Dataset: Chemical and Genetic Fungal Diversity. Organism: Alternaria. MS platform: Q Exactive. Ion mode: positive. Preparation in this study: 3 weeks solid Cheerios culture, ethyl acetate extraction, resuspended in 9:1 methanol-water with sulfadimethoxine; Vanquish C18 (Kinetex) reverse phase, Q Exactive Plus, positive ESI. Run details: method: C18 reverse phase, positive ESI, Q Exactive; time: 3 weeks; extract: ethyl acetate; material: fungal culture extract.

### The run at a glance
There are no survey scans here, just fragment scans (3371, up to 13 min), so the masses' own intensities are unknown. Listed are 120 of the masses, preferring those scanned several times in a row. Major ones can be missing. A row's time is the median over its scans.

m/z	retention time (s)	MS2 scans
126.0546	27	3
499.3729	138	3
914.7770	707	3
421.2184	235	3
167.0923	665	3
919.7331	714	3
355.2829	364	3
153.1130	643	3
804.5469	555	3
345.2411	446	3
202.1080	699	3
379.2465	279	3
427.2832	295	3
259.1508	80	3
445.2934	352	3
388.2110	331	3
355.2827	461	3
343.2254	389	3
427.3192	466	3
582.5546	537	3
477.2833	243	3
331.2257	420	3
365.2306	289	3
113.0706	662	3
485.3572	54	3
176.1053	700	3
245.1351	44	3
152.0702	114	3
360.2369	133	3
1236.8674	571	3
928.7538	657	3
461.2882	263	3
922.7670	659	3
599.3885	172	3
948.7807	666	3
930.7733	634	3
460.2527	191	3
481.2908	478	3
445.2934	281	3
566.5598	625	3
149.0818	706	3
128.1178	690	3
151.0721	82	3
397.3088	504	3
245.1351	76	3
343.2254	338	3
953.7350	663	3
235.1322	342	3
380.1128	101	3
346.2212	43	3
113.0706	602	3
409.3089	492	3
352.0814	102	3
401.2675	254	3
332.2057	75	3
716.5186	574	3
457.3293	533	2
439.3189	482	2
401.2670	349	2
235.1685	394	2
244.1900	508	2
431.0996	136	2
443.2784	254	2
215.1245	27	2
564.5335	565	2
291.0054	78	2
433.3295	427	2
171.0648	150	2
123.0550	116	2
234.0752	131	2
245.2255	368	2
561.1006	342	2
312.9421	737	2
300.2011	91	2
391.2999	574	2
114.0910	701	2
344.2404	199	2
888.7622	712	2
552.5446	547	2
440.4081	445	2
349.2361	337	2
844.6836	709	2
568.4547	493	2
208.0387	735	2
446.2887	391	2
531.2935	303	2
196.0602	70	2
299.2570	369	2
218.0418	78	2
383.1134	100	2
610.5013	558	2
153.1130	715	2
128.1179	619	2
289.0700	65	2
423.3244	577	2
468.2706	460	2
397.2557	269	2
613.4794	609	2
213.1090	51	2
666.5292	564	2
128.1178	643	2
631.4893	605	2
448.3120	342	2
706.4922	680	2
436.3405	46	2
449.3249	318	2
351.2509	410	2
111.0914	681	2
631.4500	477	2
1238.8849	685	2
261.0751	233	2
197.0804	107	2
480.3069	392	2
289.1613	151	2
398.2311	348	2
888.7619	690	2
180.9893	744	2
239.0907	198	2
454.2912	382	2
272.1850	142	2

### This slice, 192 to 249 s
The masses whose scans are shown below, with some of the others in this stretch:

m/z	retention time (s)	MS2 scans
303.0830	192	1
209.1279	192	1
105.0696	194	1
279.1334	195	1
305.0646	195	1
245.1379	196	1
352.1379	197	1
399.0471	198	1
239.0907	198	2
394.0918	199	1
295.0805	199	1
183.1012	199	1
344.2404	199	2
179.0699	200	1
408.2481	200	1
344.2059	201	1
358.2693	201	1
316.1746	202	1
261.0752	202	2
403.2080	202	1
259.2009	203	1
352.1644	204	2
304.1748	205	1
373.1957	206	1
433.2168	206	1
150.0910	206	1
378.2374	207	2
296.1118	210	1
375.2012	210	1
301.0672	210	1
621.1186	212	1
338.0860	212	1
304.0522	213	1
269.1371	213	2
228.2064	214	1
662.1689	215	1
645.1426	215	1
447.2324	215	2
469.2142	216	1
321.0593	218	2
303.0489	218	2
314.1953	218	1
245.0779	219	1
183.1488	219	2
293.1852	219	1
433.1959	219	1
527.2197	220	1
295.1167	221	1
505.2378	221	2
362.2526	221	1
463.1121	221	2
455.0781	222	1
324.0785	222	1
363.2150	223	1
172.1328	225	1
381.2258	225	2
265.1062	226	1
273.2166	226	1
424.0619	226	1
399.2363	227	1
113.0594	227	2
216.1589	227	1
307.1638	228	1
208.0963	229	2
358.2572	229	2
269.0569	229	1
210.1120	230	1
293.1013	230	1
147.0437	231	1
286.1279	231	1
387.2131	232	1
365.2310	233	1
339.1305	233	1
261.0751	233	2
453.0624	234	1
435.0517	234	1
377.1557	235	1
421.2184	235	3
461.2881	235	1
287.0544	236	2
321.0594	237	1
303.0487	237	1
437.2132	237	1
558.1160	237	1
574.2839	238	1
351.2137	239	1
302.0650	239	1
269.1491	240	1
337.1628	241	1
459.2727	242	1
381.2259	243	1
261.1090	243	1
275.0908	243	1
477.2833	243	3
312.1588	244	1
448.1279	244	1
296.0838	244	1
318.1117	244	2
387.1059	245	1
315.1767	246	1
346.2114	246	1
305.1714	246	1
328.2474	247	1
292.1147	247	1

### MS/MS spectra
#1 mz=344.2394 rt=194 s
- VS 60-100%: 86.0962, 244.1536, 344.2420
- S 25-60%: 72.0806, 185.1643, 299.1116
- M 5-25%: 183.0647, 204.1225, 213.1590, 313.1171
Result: By mass alone: 86.0962 C5H12N+, 72.0806 C4H10N+.

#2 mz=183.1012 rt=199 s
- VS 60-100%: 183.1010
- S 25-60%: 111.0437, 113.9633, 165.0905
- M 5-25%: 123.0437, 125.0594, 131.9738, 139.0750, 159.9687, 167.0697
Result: Likely formula C10H14O3 ([M+H]+, ion C10H15O3+).
Fragment ions:
183.1010 C10H15O3+ precursor
167.0697 C9H11O3+ (CH4 lost)
165.0905 C10H13O2+ (H2O lost)
139.0750 C8H11O2+ (C2H4O lost)
125.0594 C7H9O2+ (C3H6O lost)
123.0437 C7H7O2+ (C3H8O lost)
111.0437 C6H7O2+ (C4H8O lost)

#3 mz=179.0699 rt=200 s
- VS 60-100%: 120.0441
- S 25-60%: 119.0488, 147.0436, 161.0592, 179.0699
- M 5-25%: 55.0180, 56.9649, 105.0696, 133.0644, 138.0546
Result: The ion is C10H11O3+.
Fragment ions:
179.0699 C10H11O3+ precursor
161.0592 C10H9O2+ (H2O lost)
147.0436 C9H7O2+ (CH4O lost)
133.0644 C9H9O+ (CH2O2 lost)
119.0488 C8H7O+ (C2H4O2 lost)
105.0696 C8H9+ (C2H2O3 lost)
55.0180 C3H3O+

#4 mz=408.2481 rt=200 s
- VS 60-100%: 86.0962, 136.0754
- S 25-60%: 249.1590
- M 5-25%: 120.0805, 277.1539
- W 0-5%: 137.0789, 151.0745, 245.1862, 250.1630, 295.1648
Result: Tentatively Tyr-Leu-Ile, CCC(C)C(NC(=O)C(CC(C)C)NC(=O)C(N)Cc1ccc(O)cc1)C(=O)O or a related isomer (C21H33N3O5, [M+H]+).
Structure candidates for C21H33N3O5 [M+H]+, most likely first:
Tyr-Leu-Leu, CC(C)CC(NC(=O)C(CC(C)C)NC(=O)C(N)Cc1ccc(O)cc1)C(=O)O, p=0.04
Tyr-Leu-Ile, CCC(C)C(NC(=O)C(CC(C)C)NC(=O)C(N)Cc1ccc(O)cc1)C(=O)O, p=0.04
Neurotensin 11-13, CCC(C)C(NC(=O)C(N)Cc1ccc(O)cc1)C(=O)NC(CC(C)C)C(=O)O, p=0.03
Leu-Tyr-Ile, CCC(C)C(NC(=O)C(Cc1ccc(O)cc1)NC(=O)C(N)CC(C)C)C(=O)O, p=0.03
something else, p=0.86
Fragment ions:
277.1539 C15H21N2O3+
249.1590 C14H21N2O2+
136.0754 C8H10NO+
120.0805 C8H10N+
86.0962 C5H12N+

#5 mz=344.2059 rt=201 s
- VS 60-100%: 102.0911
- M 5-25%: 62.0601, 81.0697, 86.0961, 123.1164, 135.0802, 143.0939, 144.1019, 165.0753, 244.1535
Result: Tentative composition C17H30NO6+.
Fragment ions:
244.1535 C12H22NO4+
165.0753 C6H13O5+
135.0802 C9H11O+
123.1164 C9H15+
81.0697 C6H9+

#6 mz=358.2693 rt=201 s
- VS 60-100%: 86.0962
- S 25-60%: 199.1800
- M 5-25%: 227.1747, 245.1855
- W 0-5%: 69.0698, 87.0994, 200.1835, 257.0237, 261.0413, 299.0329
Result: Likely formula C18H35N3O4 ([M+H]+, ion C18H36N3O4+).
Structure candidates for C18H35N3O4 [M+H]+, most likely first:
Leu-leu-leu, CC(C)CC(N)C(=O)NC(CC(C)C)C(=O)NC(CC(C)C)C(=O)O, p=0.15
Ile-Ile-Ile, CCC(C)C(N)C(=O)NC(C(=O)NC(C(=O)O)C(C)CC)C(C)CC, p=0.04
something else, p=0.81
Fragment ions:
245.1855 C12H25N2O3+
227.1747 C12H23N2O2+
199.1800 C11H23N2O+
86.0962 C5H12N+

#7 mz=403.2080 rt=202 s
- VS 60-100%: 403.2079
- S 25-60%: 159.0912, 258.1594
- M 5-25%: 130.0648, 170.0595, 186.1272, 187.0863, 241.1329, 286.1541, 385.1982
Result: Tentative formulas, best first: C19H27N6O4+ 0.33. Mass differences fit H2O to 385.1982. By mass alone: 159.0912 C10H11N2+, 130.0648 C9H8N+.

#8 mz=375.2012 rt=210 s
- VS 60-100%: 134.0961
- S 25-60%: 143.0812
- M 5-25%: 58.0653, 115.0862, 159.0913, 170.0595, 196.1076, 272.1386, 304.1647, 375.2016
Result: Likely formula C19H26N4O4 ([M+H]+, ion C19H27N4O4+).
Fragment ions:
375.2016 C19H27N4O4+ precursor
304.1647 C16H22N3O3+ (C3H5NO lost)
272.1386 C15H18N3O2+
196.1076 C9H14N3O2+
170.0595 C11H8NO+
159.0913 C10H11N2+
143.0812 C6H11N2O2+
134.0961 C9H12N+
115.0862 C5H11N2O+
58.0653 C3H8N+

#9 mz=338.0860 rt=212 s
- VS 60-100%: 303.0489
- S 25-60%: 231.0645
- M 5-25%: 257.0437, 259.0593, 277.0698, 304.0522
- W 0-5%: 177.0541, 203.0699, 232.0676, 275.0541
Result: The ion is C15H16NO8+.
Fragment ions:
303.0489 C15H11O7+ (H2O + NH3 lost)
277.0698 C14H13O6+ (CH3NO2 lost)
259.0593 C14H11O5+ (CH5NO3 lost)
257.0437 C14H9O5+
231.0645 C13H11O4+

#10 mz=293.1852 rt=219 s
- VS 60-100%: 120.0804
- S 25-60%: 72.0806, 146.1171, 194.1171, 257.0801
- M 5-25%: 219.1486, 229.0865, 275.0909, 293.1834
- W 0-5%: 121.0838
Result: Likely formula C16H24N2O3 ([M+H]+, ion C16H25N2O3+).
Structure candidates for C16H24N2O3 [M+H]+, most likely first:
CCOC(=O)C(Cc1ccccc1)NC(=O)C(N)C(C)C, p=0.15
something else, p=0.85
Fragment ions:
293.1834 C16H25N2O3+ precursor
219.1486 C13H19N2O+ (C3H6O2 lost)
194.1171 C11H16NO2+ (C5H9NO lost)
146.1171 C7H16NO2+
120.0804 C8H10N+
72.0806 C4H10N+

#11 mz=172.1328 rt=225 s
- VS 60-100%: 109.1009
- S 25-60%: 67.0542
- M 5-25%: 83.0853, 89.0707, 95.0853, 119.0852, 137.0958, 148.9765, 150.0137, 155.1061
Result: The ion is C9H18NO2+.
Fragment ions:
155.1061 C9H15O2+ (NH3 lost)
137.0958 C9H13O+ (H2O + NH3 lost)
119.0852 C9H11+ (2 H2O + NH3 lost)
109.1009 C8H13+ (CH5NO2 lost)
95.0853 C7H11+ (C2H7NO2 lost)
83.0853 C6H11+ (C3H7NO2 lost)
67.0542 C5H7+

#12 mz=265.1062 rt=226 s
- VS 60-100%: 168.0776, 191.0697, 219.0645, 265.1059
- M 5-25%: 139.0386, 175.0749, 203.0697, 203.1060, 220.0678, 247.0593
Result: The ion is C14H17O5+.
Fragment ions:
265.1059 C14H17O5+ precursor
219.0645 C12H11O4+ (C2H6O lost)
203.1060 C13H15O2+ (CH2O3 lost)
203.0697 C12H11O3+ (C2H6O2 lost)
191.0697 C11H11O3+ (C3H6O2 lost)
175.0749 C11H11O2+ (C3H6O3 lost)
168.0776 C9H12O3+•
139.0386 C7H7O3+

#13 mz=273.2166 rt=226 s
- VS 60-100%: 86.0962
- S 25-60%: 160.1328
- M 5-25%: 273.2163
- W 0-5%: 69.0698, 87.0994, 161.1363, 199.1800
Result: Likely formula C14H28N2O3 ([M+H]+, ion C14H29N2O3+). Class: Carboxylic acids and derivatives.
Fragment ions:
273.2163 C14H29N2O3+ precursor
160.1328 C8H18NO2+
86.0962 C5H12N+

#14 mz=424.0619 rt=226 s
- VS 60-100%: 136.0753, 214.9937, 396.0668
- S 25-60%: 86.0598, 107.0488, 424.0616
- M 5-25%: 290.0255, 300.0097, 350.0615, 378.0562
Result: Likely formula C17H17N3O6S2 ([M+H]+, ion C17H18N3O6S2+).
Fragment ions:
424.0616 C17H18N3O6S2+ precursor
396.0668 C16H18N3O5S2+ (CO lost)
378.0562 C16H16N3O4S2+ (CH2O2 lost)
350.0615 C15H16N3O3S2+ (C2H2O3 lost)
300.0097 C10H10N3O4S2+
290.0255 C9H12N3O4S2+
136.0753 C8H10NO+
107.0488 C7H7O+
86.0598 C4H8NO+

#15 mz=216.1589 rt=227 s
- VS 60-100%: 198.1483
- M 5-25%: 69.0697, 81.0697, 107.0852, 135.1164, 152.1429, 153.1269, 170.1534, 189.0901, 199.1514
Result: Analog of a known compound (CCCC(C)CC(CN)CC(=O)O); mass difference +27.9949, +CO. Formula C11H21NO3, [M+H]+. The link is tentative.
Fragment ions:
198.1483 C11H20NO2+ (H2O lost)
170.1534 C10H20NO+ (CH2O2 lost)
153.1269 C10H17O+ (CH5NO2 lost)
152.1429 C10H18N+ (CH2O2 + H2O lost)
135.1164 C10H15+
107.0852 C8H11+
81.0697 C6H9+
69.0697 C5H9+

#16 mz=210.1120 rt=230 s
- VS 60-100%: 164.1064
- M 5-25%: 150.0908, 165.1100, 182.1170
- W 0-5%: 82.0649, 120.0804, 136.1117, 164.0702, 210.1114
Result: The ion is C11H16NO3+.
Fragment ions:
210.1114 C11H16NO3+ precursor
182.1170 C10H16NO2+ (CO lost)
164.1064 C10H14NO+ (CH2O2 lost)
150.0908 C9H12NO+ (C2H4O2 lost)

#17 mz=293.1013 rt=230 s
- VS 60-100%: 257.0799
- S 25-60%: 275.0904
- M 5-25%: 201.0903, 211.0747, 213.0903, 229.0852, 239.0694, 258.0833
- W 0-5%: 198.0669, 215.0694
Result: C15H16O6, seen as [M+H]+. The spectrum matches Altenuene, COc1cc(O)c2c(c1)C1=CC(O)C(O)CC1(C)OC2=O (MSI level 2).
Fragment ions:
275.0904 C15H15O5+ (H2O lost)
257.0799 C15H13O4+ (2 H2O lost)
239.0694 C15H11O3+ (3 H2O lost)
229.0852 C14H13O3+ (CH2O2 + H2O lost)
215.0694 C13H11O3+ (C2H6O3 lost)
213.0903 C14H13O2+ (CH4O4 lost)
211.0747 C14H11O2+
201.0903 C13H13O2+ (C2H4O4 lost)

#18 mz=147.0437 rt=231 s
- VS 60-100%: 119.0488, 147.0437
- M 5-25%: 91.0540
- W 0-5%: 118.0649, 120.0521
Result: The ion is C9H7O2+.
Fragment ions:
147.0437 C9H7O2+ precursor
119.0488 C8H7O+ (CO lost)
91.0540 C7H7+ (C2O2 lost)

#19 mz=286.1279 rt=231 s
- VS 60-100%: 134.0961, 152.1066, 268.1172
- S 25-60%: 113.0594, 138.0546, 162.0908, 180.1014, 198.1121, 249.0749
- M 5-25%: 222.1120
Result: Likely formula C13H19NO6 ([M+H]+, ion C13H20NO6+).
Fragment ions:
268.1172 C13H18NO5+ (H2O lost)
222.1120 C12H16NO3+ (CH2O2 + H2O lost)
198.1121 C10H16NO3+ (C3H4O3 lost)
180.1014 C10H14NO2+
162.0908 C10H12NO+
152.1066 C9H14NO+
138.0546 C7H8NO2+
134.0961 C9H12N+
113.0594 C6H9O2+

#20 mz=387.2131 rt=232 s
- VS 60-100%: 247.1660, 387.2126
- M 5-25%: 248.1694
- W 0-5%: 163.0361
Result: Likely formula C21H32O5 ([M+Na]+, ion C21H32NaO5+).
Structure candidates for C21H32O5 [M+Na]+, most likely first:
Talarolutin B, CC1CC(=O)C2=C(O1)OC1(C)CCC3C(C)(C)C(O)CC(O)C3(C)C1C2, p=0.22
Tricycloalternarene 6a, CC(CCC(O)C(C)(C)O)C1=CCC2(C)OC3=C(CC12)C(=O)CCC3O, p=0.11
Tricycloalternarene E, CC(CO)CCCC(C)C1=CCC2(C)OC3=C(CC12O)C(=O)C(O)CC3, p=0.11
Tricycloalternarene 6b, CC(CCC(O)C(C)(C)O)C1=CCC2(C)OC3=C(CC12)C(=O)C(O)CC3, p=0.08
something else, p=0.48
Fragment ions:
387.2126 C21H32NaO5+ precursor
247.1660 C14H24NaO2+

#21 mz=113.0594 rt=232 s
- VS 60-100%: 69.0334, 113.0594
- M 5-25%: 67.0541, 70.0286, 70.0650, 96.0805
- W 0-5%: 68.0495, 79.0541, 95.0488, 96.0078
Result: By mass alone: 95.0488 C6H7O+, 79.0541 C6H7+, 70.0286 C3H4NO+, 69.0334 C4H5O+, 68.0495 C4H6N+, 67.0541 C5H7+.

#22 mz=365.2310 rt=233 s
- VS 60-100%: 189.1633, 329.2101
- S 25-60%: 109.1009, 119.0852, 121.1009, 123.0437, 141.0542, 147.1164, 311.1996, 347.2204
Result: Elutes with scan 20, and together they fit one molecule, C21H32O5, as [M+Na]+ there and [M+H]+ here. So this ion is probably C21H33O5+.
Fragment ions:
347.2204 C21H31O4+ (H2O lost)
329.2101 C21H29O3+ (2 H2O lost)
311.1996 C21H27O2+ (3 H2O lost)
189.1633 C14H21+
147.1164 C11H15+
141.0542 C7H9O3+
123.0437 C7H7O2+
119.0852 C9H11+
109.1009 C8H13+

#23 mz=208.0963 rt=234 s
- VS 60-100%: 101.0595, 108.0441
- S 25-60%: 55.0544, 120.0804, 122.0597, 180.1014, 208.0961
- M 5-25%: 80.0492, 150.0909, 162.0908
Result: The ion is C11H14NO3+.
Fragment ions:
208.0961 C11H14NO3+ precursor
180.1014 C10H14NO2+ (CO lost)
162.0908 C10H12NO+ (CH2O2 lost)
150.0909 C9H12NO+ (C2H2O2 lost)
122.0597 C7H8NO+ (C4H6O2 lost)
120.0804 C8H10N+ (C3H4O3 lost)
108.0441 C6H6NO+
101.0595 C5H9O2+
80.0492 C5H6N+
55.0544 C4H7+

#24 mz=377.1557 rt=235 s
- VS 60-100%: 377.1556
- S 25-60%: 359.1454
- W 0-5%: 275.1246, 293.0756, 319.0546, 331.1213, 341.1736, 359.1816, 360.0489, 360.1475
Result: Likely formula C18H26O7 ([M+Na]+, ion C18H26NaO7+).
Fragment ions:
377.1556 C18H26NaO7+ precursor
359.1454 C18H24NaO6+ (H2O lost)
275.1246 C14H20NaO4+

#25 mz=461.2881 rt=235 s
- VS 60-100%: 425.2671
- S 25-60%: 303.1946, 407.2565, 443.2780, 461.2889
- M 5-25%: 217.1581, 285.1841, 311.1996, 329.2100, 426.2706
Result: The ion is C27H41O6+. Class: Steroids and steroid derivatives.
Fragment ions:
461.2889 C27H41O6+ precursor
443.2780 C27H39O5+ (H2O lost)
425.2671 C27H37O4+ (2 H2O lost)
407.2565 C27H35O3+ (3 H2O lost)
329.2100 C21H29O3+
311.1996 C21H27O2+
303.1946 C19H27O3+
285.1841 C19H25O2+
217.1581 C15H21O+

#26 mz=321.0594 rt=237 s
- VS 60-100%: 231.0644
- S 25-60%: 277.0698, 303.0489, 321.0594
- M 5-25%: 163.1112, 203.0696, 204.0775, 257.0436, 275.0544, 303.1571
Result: Tentatively alternarian acid, COc1cc(O)c(C(=O)O)c(-c2c(C)cc(C(=O)O)oc2=O)c1 or a related isomer (C15H12O8, [M+H]+).
Structure candidates for C15H12O8 [M+H]+, most likely first:
alternarian acid, COc1cc(O)c(C(=O)O)c(-c2c(C)cc(C(=O)O)oc2=O)c1, p=0.10
Alternatain B, COc1cc(O)c(C(=O)O)c(-c2cc(=O)oc(C(=O)O)c2C)c1, p=0.05
something else, p=0.85
Fragment ions:
321.0594 C15H13O8+ precursor
303.0489 C15H11O7+ (H2O lost)
277.0698 C14H13O6+ (CO2 lost)
275.0544 C14H11O6+ (CH2O2 lost)
257.0436 C14H9O5+ (CH2O2 + H2O lost)
231.0644 C13H11O4+ (C2H2O4 lost)
203.0696 C12H11O3+

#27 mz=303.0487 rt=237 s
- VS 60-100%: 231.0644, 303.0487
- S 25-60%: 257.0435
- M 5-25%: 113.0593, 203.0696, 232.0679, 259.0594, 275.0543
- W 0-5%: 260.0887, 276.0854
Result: Elutes with scan 26, and together they fit one molecule, C15H12O8, as [M+H]+ there and [M+H-H2O]+ here. That would make the ion C15H11O7+.
Fragment ions:
303.0487 C15H11O7+ precursor
275.0543 C14H11O6+ (CO lost)
259.0594 C14H11O5+ (CO2 lost)
257.0435 C14H9O5+ (CH2O2 lost)
231.0644 C13H11O4+ (C2O3 lost)
203.0696 C12H11O3+ (C3O4 lost)

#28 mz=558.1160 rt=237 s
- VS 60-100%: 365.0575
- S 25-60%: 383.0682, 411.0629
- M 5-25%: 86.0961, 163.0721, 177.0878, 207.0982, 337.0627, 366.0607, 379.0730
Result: Tentative formulas, best first: C19H25N3NaO15+ 0.09. By mass alone: 86.0961 C5H12N+.

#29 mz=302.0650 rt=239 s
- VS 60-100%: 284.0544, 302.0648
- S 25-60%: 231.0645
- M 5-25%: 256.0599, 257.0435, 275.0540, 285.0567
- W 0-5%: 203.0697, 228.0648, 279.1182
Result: Likely formula C15H11NO6 ([M+H]+, ion C15H12NO6+).
Fragment ions:
302.0648 C15H12NO6+ precursor
284.0544 C15H10NO5+ (H2O lost)
275.0540 C14H11O6+ (HCN lost)
257.0435 C14H9O5+ (CH3NO lost)
256.0599 C14H10NO4+ (CH2O2 lost)
231.0645 C13H11O4+ (C2HNO2 lost)
228.0648 C13H10NO3+ (C2H2O3 lost)

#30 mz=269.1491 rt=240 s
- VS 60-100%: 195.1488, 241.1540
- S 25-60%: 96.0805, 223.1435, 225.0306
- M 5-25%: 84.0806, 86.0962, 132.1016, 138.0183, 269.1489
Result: Likely formula C13H20N2O4 ([M+H]+, ion C13H21N2O4+).
Structure candidates for C13H20N2O4 [M+H]+, most likely first:
Gramipiperazine B, CCC(C)C1NC(=O)C2CCCC(C(=O)O)N2C1=O, p=0.25
CC(C)CC1NC(=O)C2CCCC(C(=O)O)N2C1=O (in silico), p=0.03
something else, p=0.72
Fragment ions:
269.1489 C13H21N2O4+ precursor
241.1540 C12H21N2O3+ (CO lost)
223.1435 C12H19N2O2+ (CH2O2 lost)
195.1488 C11H19N2O+ (C2H2O3 lost)
138.0183 C6H4NO3+
132.1016 C6H14NO2+
96.0805 C6H10N+
86.0962 C5H12N+
84.0806 C5H10N+

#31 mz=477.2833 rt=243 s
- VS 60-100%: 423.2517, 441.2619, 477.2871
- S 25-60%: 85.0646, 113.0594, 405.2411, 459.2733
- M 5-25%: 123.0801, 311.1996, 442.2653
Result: Mass differences fit H2O to 459.2733, 2 H2O to 441.2619, 3 H2O to 423.2517. By mass alone: 123.0801 C8H11O+, 113.0594 C6H9O2+, 85.0646 C5H9O+.

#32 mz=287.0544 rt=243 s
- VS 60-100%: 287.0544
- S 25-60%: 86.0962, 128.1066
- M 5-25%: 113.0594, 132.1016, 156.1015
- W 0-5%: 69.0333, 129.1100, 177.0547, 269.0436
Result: By mass alone: 132.1016 C6H14NO2+, 113.0594 C6H9O2+, 86.0962 C5H12N+.

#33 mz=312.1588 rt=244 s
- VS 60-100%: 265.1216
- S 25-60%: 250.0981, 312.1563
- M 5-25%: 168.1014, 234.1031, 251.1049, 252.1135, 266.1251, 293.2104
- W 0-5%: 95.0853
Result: The ion is C19H22NO3+.
Fragment ions:
312.1563 C19H22NO3+ precursor
265.1216 C18H17O2+ (CH5NO lost)
252.1135 C17H16O2+•
250.0981 C17H14O2+•
234.1031 C17H14O+•
168.1014 C9H14NO2+
95.0853 C7H11+

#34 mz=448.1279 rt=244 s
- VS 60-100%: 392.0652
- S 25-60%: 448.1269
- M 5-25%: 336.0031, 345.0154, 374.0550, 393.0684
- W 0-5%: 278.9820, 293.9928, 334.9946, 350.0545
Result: Likely metal adduct ion.

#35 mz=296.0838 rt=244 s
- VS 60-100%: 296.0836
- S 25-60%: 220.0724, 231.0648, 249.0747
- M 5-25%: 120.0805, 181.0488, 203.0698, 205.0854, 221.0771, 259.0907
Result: Not annotated.

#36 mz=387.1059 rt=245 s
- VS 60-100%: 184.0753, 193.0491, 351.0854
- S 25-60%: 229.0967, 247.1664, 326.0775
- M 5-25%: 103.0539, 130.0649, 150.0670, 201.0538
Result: Mass differences fit 2 H2O to 351.0854. By mass alone: 130.0649 C9H8N+, 103.0539 C8H7+.

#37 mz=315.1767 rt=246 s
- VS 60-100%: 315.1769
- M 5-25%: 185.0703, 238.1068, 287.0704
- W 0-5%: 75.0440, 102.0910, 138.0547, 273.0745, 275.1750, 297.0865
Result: Tentative composition C14H28NaO6+. This ion alone may not settle the call.

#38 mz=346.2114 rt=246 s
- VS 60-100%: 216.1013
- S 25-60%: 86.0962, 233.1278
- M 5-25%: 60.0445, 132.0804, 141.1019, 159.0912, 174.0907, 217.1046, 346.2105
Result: Tentatively CCOC(=O)C(Cc1c[nH]c2ccccc12)NC(=O)C(N)CC(C)C or a related isomer (C19H27N3O3, [M+H]+).
Fragment ions:
346.2105 C19H28N3O3+ precursor
233.1278 C13H17N2O2+
216.1013 C13H14NO2+
174.0907 C11H12NO+
159.0912 C10H11N2+
141.1019 C7H13N2O+
132.0804 C9H10N+
86.0962 C5H12N+
60.0445 C2H6NO+

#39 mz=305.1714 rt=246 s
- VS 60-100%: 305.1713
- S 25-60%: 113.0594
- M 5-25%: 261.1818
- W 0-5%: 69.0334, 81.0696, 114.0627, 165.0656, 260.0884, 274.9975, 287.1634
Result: Tentative composition C16H26NaO4+.
Fragment ions:
305.1713 C16H26NaO4+ precursor
261.1818 C15H26NaO2+ (CO2 lost)
113.0594 C6H9O2+
69.0334 C4H5O+

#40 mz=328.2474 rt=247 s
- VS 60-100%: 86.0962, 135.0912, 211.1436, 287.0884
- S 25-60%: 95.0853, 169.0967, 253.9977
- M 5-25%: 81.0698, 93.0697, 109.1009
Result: Tentative composition C18H34NO4+.
Fragment ions:
109.1009 C8H13+
95.0853 C7H11+
93.0697 C7H9+
81.0698 C6H9+

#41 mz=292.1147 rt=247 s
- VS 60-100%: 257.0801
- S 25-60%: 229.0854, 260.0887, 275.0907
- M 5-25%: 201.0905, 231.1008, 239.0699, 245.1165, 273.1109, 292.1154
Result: The ion is C13H19NNaO5+. This scan alone may not settle the call.

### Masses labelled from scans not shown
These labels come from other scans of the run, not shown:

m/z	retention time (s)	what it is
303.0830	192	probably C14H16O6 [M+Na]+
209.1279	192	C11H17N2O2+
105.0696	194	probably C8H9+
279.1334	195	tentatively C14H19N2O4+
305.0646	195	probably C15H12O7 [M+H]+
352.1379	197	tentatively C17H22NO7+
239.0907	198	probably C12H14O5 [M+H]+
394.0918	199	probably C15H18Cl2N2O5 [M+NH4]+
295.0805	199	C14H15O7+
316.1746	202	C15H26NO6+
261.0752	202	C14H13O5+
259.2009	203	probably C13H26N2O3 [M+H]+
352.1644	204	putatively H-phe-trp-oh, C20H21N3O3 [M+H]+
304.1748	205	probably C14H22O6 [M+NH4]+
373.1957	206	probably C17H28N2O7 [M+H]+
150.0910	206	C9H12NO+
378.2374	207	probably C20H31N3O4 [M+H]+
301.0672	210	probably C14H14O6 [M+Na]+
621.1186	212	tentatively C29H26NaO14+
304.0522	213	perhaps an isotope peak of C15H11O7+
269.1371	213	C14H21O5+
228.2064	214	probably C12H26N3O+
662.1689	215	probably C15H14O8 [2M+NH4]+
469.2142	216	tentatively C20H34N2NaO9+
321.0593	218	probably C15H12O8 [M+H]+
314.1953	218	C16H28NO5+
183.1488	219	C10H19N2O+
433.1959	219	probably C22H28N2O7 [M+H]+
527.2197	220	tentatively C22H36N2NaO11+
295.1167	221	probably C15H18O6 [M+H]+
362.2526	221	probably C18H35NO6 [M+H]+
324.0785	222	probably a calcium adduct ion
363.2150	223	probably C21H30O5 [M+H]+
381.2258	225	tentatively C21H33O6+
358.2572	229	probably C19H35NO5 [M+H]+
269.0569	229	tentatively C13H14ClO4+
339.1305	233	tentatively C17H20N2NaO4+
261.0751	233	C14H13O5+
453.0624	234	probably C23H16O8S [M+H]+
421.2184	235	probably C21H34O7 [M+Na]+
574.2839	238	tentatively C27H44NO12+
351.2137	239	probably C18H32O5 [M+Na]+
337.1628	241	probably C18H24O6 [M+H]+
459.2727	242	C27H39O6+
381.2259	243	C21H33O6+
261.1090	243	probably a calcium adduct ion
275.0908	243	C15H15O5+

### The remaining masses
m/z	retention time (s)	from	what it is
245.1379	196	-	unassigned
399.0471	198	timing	probably [M+Na]+ of the molecule that gives 394.0918 (C15H18Cl2N2O5)
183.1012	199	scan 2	probably C10H14O3 [M+H]+
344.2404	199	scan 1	unassigned
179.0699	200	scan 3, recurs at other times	C10H11O3+ (perhaps background, or a peak's tail)
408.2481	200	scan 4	tentatively Tyr-Leu-Ile or an isomer, C21H33N3O5 [M+H]+
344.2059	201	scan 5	tentatively C17H30NO6+
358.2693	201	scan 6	probably C18H35N3O4 [M+H]+
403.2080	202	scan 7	unassigned
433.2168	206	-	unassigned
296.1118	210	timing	probably [M+NH4]+ of the molecule that gives 301.0672 (C14H14O6)
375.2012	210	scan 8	probably C19H26N4O4 [M+H]+
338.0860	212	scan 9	C15H16NO8+
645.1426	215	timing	probably [2M+H]+ of the molecule that gives 662.1689 (C15H14O8)
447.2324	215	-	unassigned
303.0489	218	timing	probably [M+H-H2O]+ of the molecule that gives 321.0593 (C15H12O8)
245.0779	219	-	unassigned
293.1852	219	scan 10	probably C16H24N2O3 [M+H]+
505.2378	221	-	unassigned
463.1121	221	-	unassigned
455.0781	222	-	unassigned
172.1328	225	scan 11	C9H18NO2+
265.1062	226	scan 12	C14H17O5+
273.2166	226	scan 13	probably C14H28N2O3 [M+H]+
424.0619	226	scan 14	probably C17H17N3O6S2 [M+H]+
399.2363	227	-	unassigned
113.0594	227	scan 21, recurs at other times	unassigned (perhaps background, or a peak's tail)
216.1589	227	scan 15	probably C11H21NO3 [M+H]+
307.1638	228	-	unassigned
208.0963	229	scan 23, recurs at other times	C11H14NO3+ (perhaps background, or a peak's tail)
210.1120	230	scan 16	C11H16NO3+
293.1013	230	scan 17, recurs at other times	putatively Altenuene, C15H16O6 [M+H]+ (perhaps background, or a peak's tail)
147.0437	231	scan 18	C9H7O2+
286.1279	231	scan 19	probably C13H19NO6 [M+H]+
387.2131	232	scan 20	probably C21H32O5 [M+Na]+
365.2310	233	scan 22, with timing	probably [M+H]+ of the molecule that gives 387.2131 (C21H32O5)
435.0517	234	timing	probably [M+H-H2O]+ of the molecule that gives 453.0624 (C23H16O8S)
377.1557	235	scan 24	probably C18H26O7 [M+Na]+
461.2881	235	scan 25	C27H41O6+
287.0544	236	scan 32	unassigned
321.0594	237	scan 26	tentatively alternarian acid or an isomer, C15H12O8 [M+H]+
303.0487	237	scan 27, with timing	probably [M+H-H2O]+ of the molecule that gives 321.0594 (tentatively alternarian acid or an isomer)
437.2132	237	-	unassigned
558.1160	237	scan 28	unassigned
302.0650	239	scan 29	probably C15H11NO6 [M+H]+
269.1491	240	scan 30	probably C13H20N2O4 [M+H]+
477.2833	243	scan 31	unassigned
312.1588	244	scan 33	C19H22NO3+
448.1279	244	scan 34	probably a metal adduct ion
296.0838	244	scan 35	unassigned
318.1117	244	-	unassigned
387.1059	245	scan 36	unassigned
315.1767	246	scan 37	tentatively C14H28NaO6+
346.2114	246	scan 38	tentatively CCOC(=O)C(Cc1c[nH]c2ccccc12)NC(=O)C(N)CC(C)C or an isomer, C19H27N3O3 [M+H]+
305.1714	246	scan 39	tentatively C16H26NaO4+
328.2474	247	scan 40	tentatively C18H34NO4+
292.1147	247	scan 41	probably C13H19NNaO5+

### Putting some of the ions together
- At 199 s, 2 masses probably come from one molecule, C15H18Cl2N2O5: 394.0918 [M+NH4]+ and 399.0471 [M+Na]+.
- At 210 s, 2 masses probably come from one molecule, C14H14O6: 301.0672 [M+Na]+ and 296.1118 [M+NH4]+.
- At 215 s, 2 masses probably come from one molecule, C15H14O8: 662.1689 [2M+NH4]+ and 645.1426 [2M+H]+.
- At 218 s, 2 masses probably come from one molecule, C15H12O8: 321.0593 [M+H]+ and 303.0489 [M+H-H2O]+.
- At 232 s, 2 masses probably come from one molecule, C21H32O5: 387.2131 [M+Na]+ and 365.2310 [M+H]+.
- At 234 s, 2 masses probably come from one molecule, C23H16O8S: 453.0624 [M+H]+ and 435.0517 [M+H-H2O]+.
- At 237 s, 2 masses probably come from one molecule, tentatively alternarian acid or an isomer (C15H12O8): 321.0594 [M+H]+ and 303.0487 [M+H-H2O]+.